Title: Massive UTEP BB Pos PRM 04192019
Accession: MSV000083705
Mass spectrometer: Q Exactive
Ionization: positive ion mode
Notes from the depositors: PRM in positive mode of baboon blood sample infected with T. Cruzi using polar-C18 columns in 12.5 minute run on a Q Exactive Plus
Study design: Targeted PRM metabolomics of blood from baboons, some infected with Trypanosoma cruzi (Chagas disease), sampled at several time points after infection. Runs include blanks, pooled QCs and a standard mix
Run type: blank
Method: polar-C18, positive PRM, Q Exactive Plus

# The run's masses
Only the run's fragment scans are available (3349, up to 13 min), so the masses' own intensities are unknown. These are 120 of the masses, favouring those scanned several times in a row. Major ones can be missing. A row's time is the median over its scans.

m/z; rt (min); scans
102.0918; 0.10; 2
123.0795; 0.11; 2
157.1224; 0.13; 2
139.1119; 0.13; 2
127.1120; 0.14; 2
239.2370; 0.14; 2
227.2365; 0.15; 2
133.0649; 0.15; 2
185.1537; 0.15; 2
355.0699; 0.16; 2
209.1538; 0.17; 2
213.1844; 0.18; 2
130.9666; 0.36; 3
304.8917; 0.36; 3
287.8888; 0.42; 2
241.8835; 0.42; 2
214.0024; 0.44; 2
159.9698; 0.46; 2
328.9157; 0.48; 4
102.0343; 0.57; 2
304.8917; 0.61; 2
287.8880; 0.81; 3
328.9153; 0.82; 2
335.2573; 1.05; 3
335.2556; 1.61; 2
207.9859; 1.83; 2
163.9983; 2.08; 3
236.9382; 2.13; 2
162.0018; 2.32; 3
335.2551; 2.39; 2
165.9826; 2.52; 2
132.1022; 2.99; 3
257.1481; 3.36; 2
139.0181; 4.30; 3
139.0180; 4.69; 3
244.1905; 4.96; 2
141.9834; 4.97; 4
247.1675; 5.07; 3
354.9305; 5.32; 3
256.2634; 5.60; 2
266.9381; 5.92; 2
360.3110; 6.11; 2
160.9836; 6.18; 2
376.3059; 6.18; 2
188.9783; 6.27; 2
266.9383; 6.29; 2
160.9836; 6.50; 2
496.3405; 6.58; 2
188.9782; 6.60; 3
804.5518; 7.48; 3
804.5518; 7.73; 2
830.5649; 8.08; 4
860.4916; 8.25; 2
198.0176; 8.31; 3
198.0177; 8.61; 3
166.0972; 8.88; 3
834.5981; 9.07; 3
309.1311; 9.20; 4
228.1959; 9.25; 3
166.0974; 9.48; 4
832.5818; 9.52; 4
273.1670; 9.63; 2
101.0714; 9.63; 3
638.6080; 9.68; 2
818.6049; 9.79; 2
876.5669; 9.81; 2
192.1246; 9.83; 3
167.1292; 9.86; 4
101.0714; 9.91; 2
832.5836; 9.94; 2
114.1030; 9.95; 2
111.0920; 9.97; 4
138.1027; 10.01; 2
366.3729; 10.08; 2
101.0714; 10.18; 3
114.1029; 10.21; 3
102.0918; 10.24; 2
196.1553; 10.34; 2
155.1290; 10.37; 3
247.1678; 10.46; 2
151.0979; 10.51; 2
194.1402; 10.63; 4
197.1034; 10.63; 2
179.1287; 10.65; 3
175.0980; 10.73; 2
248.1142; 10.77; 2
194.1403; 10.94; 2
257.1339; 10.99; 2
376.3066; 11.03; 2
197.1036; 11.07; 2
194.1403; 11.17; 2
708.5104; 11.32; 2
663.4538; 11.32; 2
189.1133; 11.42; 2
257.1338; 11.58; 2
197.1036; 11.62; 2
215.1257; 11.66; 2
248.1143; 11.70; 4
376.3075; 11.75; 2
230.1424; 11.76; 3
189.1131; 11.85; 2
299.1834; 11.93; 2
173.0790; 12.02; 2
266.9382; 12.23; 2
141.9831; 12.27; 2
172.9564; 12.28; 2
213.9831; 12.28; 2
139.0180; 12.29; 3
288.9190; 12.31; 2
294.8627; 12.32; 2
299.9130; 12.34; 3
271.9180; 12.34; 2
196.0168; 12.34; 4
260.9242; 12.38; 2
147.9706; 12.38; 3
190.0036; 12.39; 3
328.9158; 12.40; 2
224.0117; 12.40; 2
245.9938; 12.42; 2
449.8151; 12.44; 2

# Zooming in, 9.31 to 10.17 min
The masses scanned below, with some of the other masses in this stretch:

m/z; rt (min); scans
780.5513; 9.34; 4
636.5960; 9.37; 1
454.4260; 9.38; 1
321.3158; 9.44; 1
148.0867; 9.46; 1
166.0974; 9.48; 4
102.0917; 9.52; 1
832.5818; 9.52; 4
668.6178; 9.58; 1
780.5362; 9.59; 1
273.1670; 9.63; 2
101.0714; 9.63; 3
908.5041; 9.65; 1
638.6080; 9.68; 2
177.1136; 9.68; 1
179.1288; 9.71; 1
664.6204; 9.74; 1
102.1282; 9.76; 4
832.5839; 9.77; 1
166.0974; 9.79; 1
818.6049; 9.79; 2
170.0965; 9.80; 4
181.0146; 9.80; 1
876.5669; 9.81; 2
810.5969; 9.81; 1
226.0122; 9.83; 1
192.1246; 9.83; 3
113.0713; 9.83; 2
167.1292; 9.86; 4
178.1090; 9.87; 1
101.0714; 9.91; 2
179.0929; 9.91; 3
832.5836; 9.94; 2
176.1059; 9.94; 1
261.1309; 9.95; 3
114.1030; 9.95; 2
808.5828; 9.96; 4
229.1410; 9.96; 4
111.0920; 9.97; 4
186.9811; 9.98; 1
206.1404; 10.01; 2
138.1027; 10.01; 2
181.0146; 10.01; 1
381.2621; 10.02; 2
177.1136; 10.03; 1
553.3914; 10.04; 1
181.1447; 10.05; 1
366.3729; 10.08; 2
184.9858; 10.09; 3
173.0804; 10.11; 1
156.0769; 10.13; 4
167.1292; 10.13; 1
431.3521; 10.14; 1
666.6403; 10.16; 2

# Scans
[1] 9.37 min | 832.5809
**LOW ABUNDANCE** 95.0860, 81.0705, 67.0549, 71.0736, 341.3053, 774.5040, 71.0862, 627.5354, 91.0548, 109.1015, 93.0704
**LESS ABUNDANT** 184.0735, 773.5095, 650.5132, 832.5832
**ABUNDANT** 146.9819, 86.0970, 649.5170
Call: Ion C46H84NNaO8P+, likely [M+Na]+ of C46H84NO8P; structure open. (p = 0.85).
Fragment ions: 832.5832: C46H84NNaO8P+ (precursor); 774.5040: C42H74NNaO8P+ loss of C4H10; 773.5095: C43H75NaO8P+ loss of C3H9N; 341.3053: C21H41O3+; 146.9819: C2H5NaO4P+; 95.0860: C7H11+; 91.0548: C7H7+; 86.0970: C5H12N+; 81.0705: C6H9+; 71.0862: C5H11+; 67.0549: C5H7+

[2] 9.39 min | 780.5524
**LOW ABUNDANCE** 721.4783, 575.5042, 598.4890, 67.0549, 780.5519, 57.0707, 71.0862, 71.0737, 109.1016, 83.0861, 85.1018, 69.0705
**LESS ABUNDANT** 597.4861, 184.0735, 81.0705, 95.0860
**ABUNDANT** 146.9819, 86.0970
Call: Ion C42H80NNaO8P+, likely [M+Na]+ of C42H80NO8P; structure open. (p = 0.82).
Fragment ions: 780.5519: C42H80NNaO8P+ (precursor); 721.4783: C39H71NaO8P+ loss of C3H9N; 146.9819: C2H5NaO4P+; 109.1016: C8H13+; 95.0860: C7H11+; 86.0970: C5H12N+; 83.0861: C6H11+; 81.0705: C6H9+; 71.0862: C5H11+; 67.0549: C5H7+; 57.0707: C4H9+

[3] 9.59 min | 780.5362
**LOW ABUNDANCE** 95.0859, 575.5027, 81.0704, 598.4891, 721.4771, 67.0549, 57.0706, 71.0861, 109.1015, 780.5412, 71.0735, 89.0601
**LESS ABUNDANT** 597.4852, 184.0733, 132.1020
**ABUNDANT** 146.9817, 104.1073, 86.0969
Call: Small ions: 104.1073 C5H14NO+, 95.0859 C7H11+, 86.0969 C5H12N+, 81.0704 C6H9+, 71.0861 C5H11+, 67.0549 C5H7+, 57.0706 C4H9+.

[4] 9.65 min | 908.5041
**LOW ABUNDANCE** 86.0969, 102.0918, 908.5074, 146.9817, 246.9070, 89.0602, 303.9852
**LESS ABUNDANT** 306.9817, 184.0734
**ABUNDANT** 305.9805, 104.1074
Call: Small ions: 104.1074 C5H14NO+, 102.0918 C5H12NO+, 86.0969 C5H12N+.

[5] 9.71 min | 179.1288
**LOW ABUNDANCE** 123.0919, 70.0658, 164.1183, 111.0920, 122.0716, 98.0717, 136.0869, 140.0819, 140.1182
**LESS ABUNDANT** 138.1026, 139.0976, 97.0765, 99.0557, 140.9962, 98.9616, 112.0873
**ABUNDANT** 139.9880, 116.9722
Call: Ion formula probably C9H15N4+. This ion alone may not settle the call. Much of the strong signal is not assigned to this ion.

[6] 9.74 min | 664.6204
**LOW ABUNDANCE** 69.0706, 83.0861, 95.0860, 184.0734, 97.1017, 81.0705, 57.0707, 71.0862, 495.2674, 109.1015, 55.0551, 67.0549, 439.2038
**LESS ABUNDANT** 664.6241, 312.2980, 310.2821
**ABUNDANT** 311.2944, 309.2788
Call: Ion C42H82NO4+, likely [M]+ of C42H82NO4; structure open. (p = 0.76).
Structure candidates for C42H82NO4 [M]+, most likely first: CCCCCCCCC=CCCCCCCCC(=O)OCC[N+](C)(C)CCOC(=O)CCCCCCCCCCCCCCCCC (in silico) 0.21; other 0.79
Fragment ions: 664.6241: C42H82NO4+ (precursor); 311.2944: C20H39O2+; 309.2788: C20H37O2+; 97.1017: C7H13+; 95.0860: C7H11+; 83.0861: C6H11+; 69.0706: C5H9+

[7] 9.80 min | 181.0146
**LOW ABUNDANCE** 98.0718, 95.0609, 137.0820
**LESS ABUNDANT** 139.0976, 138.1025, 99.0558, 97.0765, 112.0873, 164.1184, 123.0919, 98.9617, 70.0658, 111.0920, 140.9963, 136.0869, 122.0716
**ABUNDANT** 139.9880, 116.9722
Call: Likely nickel adduct ion: NiC6H9N3+. (p = 0.55)

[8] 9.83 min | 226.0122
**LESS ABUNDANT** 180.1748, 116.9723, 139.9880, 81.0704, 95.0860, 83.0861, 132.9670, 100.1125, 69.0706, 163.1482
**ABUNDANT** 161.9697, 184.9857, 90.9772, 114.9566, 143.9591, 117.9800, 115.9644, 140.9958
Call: Unknown.

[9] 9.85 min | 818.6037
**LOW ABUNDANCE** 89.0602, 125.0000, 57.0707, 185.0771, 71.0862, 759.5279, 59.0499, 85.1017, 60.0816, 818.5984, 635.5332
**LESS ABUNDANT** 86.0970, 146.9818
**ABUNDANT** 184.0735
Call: Ion C48H85NO7P+, likely [M+H]+ of C48H84NO7P; structure open. (p = 0.87).
Fragment ions: 184.0735: C5H15NO4P+; 125.0000: C2H6O4P+; 86.0970: C5H12N+; 57.0707: C4H9+

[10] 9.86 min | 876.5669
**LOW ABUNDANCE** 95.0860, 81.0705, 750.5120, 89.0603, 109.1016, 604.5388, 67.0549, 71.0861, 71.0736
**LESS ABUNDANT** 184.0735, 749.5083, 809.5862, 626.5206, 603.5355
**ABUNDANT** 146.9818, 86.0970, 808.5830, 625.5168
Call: Small ions: 109.1016 C8H13+, 95.0860 C7H11+, 89.0603 C4H9O2+, 86.0970 C5H12N+, 81.0705 C6H9+.

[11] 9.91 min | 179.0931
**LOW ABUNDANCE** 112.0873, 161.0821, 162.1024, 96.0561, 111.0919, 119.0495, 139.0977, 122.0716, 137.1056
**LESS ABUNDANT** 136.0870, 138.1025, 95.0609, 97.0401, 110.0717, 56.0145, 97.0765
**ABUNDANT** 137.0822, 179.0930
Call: Ion C8H11N4O+, likely [M+H]+ of C8H10N4O; structure open. (p = 0.83).
Fragment ions: 179.0930: C8H11N4O+ (precursor); 161.0821: C8H9N4+ loss of H2O; 137.0822: C6H9N4+ loss of C2H2O; 136.0870: C7H10N3+ loss of HNCO; 122.0716: C6H8N3+ loss of C2H3NO; 112.0873: C5H10N3+ loss of C3HNO; 111.0919: C6H11N2+ loss of C2N2O; 110.0717: C5H8N3+ loss of C3H3NO; 97.0765: C5H9N2+ loss of C3H2N2O; 97.0401: C4H5N2O+ loss of C4H6N2; 96.0561: C4H6N3+ loss of C4H5NO; 95.0609: C5H7N2+ loss of C3H4N2O

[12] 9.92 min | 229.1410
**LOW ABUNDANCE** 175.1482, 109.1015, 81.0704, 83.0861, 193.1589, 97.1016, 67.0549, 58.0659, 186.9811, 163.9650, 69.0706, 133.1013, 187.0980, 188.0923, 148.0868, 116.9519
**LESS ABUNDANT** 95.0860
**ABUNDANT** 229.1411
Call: Small ions: 148.0868 C8H10N3+.

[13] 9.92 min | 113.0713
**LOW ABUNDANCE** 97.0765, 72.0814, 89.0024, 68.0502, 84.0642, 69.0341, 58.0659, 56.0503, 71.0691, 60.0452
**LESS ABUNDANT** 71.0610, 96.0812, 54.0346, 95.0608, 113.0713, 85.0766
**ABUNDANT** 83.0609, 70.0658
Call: Ion C5H9N2O+, likely [M+H]+ of C5H8N2O; structure open. (p = 0.77).
Fragment ions: 113.0713: C5H9N2O+ (precursor); 95.0608: C5H7N2+ loss of H2O; 85.0766: C4H9N2+ loss of CO; 83.0609: C4H7N2+ loss of CH2O; 71.0610: C3H7N2+ loss of C2H2O; 70.0658: C4H8N+ loss of HNCO; 69.0341: C4H5O+ loss of CH4N2; 68.0502: C4H6N+ loss of CH3NO; 58.0659: C3H8N+ loss of C2HNO; 54.0346: C3H4N+ loss of C2H5NO

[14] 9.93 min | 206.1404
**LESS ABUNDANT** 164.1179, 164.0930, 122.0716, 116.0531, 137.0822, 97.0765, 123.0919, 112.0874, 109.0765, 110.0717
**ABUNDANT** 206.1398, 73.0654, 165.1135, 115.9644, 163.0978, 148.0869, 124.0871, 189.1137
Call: Ion formula probably C10H16N5+. (p = 0.68).
Fragment ions: 206.1398: C10H16N5+ (precursor); 189.1137: C10H13N4+ loss of NH3; 165.1135: C8H13N4+ loss of C2H3N; 164.1179: C9H14N3+ loss of CH2N2; 164.0930: C7H10N5+ loss of C3H6; 163.0978: C8H11N4+ loss of C2H5N; 148.0869: C8H10N3+ loss of C2H6N2; 137.0822: C6H9N4+ loss of C4H7N; 124.0871: C6H10N3+ loss of C4H6N2; 123.0919: C7H11N2+ loss of C3H5N3; 122.0716: C6H8N3+ loss of C4H8N2; 112.0874: C5H10N3+ loss of C5H6N2; 110.0717: C5H8N3+ loss of C5H8N2; 109.0765: C6H9N2+ loss of C4H7N3; 97.0765: C5H9N2+ loss of C5H7N3

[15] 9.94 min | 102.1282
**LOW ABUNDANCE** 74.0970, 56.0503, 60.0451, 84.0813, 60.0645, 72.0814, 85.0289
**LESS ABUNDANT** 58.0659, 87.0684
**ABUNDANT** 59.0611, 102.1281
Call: The ion is C6H16N+. This scan alone may not settle the call.

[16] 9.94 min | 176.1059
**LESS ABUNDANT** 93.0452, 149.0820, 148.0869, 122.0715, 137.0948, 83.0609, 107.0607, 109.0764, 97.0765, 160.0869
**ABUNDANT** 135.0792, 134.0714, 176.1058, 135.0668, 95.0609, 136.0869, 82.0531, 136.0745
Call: Small ions: 160.0869 C9H10N3+, 148.0869 C8H10N3+, 136.0869 C7H10N3+, 134.0714 C7H8N3+, 122.0715 C6H8N3+, 109.0764 C6H9N2+, 107.0607 C6H7N2+.

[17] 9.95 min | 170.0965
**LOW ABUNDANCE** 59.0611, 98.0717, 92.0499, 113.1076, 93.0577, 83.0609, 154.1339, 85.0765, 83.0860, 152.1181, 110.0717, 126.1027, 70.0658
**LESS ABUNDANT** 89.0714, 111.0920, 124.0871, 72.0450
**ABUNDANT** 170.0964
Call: Ion formula probably C12H12N+.

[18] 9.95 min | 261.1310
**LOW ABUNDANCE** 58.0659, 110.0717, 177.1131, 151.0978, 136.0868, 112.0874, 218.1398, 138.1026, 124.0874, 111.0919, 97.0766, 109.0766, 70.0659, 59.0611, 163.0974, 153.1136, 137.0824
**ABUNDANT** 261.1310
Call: Small ions: 153.1136 C7H13N4+, 138.1026 C7H12N3+, 136.0868 C7H10N3+, 124.0874 C6H10N3+, 111.0919 C6H11N2+, 110.0717 C5H8N3+, 109.0766 C6H9N2+, 97.0766 C5H9N2+, 70.0659 C4H8N+, 59.0611 C2H7N2+, 58.0659 C3H8N+.

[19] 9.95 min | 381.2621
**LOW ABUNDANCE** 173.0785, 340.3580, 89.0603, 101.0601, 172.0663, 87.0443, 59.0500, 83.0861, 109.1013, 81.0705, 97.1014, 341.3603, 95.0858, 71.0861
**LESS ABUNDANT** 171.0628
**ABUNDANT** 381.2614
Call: Ion formula probably C20H38NaO5+. (p = 0.67).
Fragment ions: 381.2614: C20H38NaO5+ (precursor); 173.0785: C6H14NaO4+; 171.0628: C6H12NaO4+; 101.0601: C5H9O2+; 87.0443: C4H7O2+; 59.0500: C3H7O+

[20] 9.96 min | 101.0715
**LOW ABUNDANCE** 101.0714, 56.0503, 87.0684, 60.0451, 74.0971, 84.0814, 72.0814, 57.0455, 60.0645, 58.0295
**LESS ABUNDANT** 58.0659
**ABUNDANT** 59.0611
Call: Ion C4H9N2O+, likely [M+H]+ of C4H8N2O; structure open. (p = 0.80).
Fragment ions: 101.0714: C4H9N2O+ (precursor); 60.0451: C2H6NO+ loss of C2H3N; 59.0611: C2H7N2+ loss of C2H2O; 58.0659: C3H8N+ loss of HNCO; 56.0503: C3H6N+ loss of CH3NO

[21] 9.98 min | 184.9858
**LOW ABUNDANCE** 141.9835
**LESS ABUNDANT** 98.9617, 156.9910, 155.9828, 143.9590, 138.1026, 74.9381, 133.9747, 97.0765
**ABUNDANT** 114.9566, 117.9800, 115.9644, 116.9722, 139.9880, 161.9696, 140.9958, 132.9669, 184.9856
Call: Likely inorganic or metal-containing ion. (p = 0.80)

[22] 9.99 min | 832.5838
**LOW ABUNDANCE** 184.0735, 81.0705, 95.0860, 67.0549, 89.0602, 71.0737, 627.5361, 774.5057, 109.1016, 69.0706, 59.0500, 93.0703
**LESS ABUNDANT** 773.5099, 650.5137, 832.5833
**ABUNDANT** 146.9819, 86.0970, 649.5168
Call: Ion C46H84NNaO8P+, likely [M+Na]+ of C46H84NO8P; structure open. (p = 0.84).
Fragment ions: 832.5833: C46H84NNaO8P+ (precursor); 774.5057: C42H74NNaO8P+ loss of C4H10; 773.5099: C43H75NaO8P+ loss of C3H9N; 146.9819: C2H5NaO4P+; 109.1016: C8H13+; 95.0860: C7H11+; 86.0970: C5H12N+; 81.0705: C6H9+; 67.0549: C5H7+

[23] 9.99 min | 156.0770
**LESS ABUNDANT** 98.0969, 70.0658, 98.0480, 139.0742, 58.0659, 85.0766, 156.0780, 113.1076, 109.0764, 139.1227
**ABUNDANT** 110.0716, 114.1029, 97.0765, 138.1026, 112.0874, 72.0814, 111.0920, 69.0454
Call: Tentatively histidine, NC(Cc1c[nH]cn1)C(=O)O (C6H9N3O2, [M+H]+). (p = 0.61).
Structure candidates for C6H9N3O2 [M+H]+, most likely first: histidine, NC(Cc1c[nH]cn1)C(=O)O 0.61; other 0.39
Fragment ions: 156.0780: C6H10N3O2+ (precursor); 139.0742: C6H9N3O+•; 112.0874: C5H10N3+ loss of CO2; 110.0716: C5H8N3+ loss of CH2O2; 97.0765: C5H9N2+ loss of CHNO2; 85.0766: C4H9N2+ loss of C2HNO2; 72.0814: C4H10N+ loss of C2N2O2; 70.0658: C4H8N+ loss of C2H2N2O2; 69.0454: C3H5N2+ loss of C3H5NO2; 58.0659: C3H8N+ loss of C3H2N2O2

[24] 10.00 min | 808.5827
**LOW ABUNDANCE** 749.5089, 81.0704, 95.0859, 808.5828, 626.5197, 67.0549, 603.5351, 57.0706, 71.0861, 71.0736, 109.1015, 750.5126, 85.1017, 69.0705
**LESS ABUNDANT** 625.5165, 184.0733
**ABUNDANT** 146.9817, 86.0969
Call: Ion C44H84NNaO8P+, likely [M+Na]+ of C44H84NO8P; structure open. (p = 0.70). Likely class: Glycerophospholipids.
Fragment ions: 808.5828: C44H84NNaO8P+ (precursor); 749.5089: C41H75NaO8P+ loss of C3H9N; 146.9817: C2H5NaO4P+; 109.1015: C8H13+; 95.0859: C7H11+; 86.0969: C5H12N+; 81.0704: C6H9+; 71.0861: C5H11+; 67.0549: C5H7+; 57.0706: C4H9+

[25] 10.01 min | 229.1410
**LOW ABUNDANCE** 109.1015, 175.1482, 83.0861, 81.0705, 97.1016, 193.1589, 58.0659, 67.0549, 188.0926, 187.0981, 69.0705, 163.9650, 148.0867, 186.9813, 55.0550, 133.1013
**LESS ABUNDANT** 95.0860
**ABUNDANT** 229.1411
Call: Small ions: 148.0867 C8H10N3+.

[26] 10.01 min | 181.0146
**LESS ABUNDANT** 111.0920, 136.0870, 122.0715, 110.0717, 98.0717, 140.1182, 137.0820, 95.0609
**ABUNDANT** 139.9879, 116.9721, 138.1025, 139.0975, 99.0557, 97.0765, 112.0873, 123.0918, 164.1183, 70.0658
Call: Likely nickel adduct ion: NiC6H9N3+. This scan alone may not settle the call. (p = 0.71)

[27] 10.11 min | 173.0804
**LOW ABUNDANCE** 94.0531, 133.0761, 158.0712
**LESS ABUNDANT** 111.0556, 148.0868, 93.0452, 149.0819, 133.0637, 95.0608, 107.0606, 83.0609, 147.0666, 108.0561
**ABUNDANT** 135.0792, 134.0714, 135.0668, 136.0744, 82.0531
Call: Small ions: 158.0712 C9H8N3+, 134.0714 C7H8N3+, 111.0556 C5H7N2O+, 107.0606 C6H7N2+, 95.0608 C5H7N2+, 93.0452 C5H5N2+, 83.0609 C4H7N2+.

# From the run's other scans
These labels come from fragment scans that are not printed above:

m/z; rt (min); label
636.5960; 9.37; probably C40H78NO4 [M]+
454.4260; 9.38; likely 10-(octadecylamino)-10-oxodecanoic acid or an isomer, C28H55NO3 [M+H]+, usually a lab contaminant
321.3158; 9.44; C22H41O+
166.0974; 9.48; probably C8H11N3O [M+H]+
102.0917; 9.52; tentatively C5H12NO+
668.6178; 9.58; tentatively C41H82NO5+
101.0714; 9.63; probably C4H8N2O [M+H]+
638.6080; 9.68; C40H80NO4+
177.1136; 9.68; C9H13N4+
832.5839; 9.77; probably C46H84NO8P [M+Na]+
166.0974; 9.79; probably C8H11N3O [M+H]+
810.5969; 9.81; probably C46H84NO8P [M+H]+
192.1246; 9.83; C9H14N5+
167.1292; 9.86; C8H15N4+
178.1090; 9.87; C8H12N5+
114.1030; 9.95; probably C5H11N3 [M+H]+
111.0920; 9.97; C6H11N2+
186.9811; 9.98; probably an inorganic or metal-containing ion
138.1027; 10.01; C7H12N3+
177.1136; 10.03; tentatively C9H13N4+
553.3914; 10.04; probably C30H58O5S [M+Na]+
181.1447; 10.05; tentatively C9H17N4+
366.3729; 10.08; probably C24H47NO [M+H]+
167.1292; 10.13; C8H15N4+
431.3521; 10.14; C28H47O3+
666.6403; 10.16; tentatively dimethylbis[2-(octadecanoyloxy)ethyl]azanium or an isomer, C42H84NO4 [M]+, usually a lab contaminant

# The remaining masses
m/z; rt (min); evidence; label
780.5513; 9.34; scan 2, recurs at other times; probably C42H80NO8P [M+Na]+ (perhaps background, or a peak's tail)
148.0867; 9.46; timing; probably [M+H-H2O]+ of the molecule that gives 166.0974 (C8H11N3O)
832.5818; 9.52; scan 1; probably C46H84NO8P [M+Na]+
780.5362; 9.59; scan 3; unknown
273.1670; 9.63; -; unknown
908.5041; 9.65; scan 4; unknown
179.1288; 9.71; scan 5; tentatively C9H15N4+ (the spectrum may be mixed)
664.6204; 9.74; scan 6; probably C42H82NO4 [M]+
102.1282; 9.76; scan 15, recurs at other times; probably C6H16N+ (perhaps background, or a peak's tail)
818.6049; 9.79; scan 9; probably C48H84NO7P [M+H]+
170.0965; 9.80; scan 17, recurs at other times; tentatively C12H12N+ (perhaps background, or a peak's tail)
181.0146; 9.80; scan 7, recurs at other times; probably a nickel adduct ion (perhaps background, or a peak's tail)
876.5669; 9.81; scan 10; unknown
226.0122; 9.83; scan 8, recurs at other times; unknown (perhaps background, or a peak's tail)
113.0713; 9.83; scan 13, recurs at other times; probably C5H8N2O [M+H]+ (perhaps background, or a peak's tail)
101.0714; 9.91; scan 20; probably C4H8N2O [M+H]+
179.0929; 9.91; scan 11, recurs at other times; probably C8H10N4O [M+H]+ (perhaps background, or a peak's tail)
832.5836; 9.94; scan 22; probably C46H84NO8P [M+Na]+
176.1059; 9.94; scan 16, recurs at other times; unknown (perhaps background, or a peak's tail)
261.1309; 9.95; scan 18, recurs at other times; unknown (perhaps background, or a peak's tail)
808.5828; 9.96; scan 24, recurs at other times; probably C44H84NO8P [M+Na]+ (perhaps background, or a peak's tail)
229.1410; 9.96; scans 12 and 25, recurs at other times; unknown (perhaps background, or a peak's tail)
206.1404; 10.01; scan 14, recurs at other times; tentatively C10H16N5+ (perhaps background, or a peak's tail)
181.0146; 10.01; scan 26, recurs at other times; probably a nickel adduct ion (perhaps background, or a peak's tail)
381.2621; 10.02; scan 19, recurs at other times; tentatively C20H38NaO5+ (perhaps background, or a peak's tail)
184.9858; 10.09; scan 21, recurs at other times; probably an inorganic or metal-containing ion (perhaps background, or a peak's tail)
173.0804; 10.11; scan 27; unknown
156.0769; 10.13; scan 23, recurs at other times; tentatively histidine, C6H9N3O2 [M+H]+ (perhaps background, or a peak's tail)

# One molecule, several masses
- At 9.48 min, 2 masses probably come from one molecule, C8H11N3O: 166.0974 [M+H]+ and 148.0867 [M+H-H2O]+.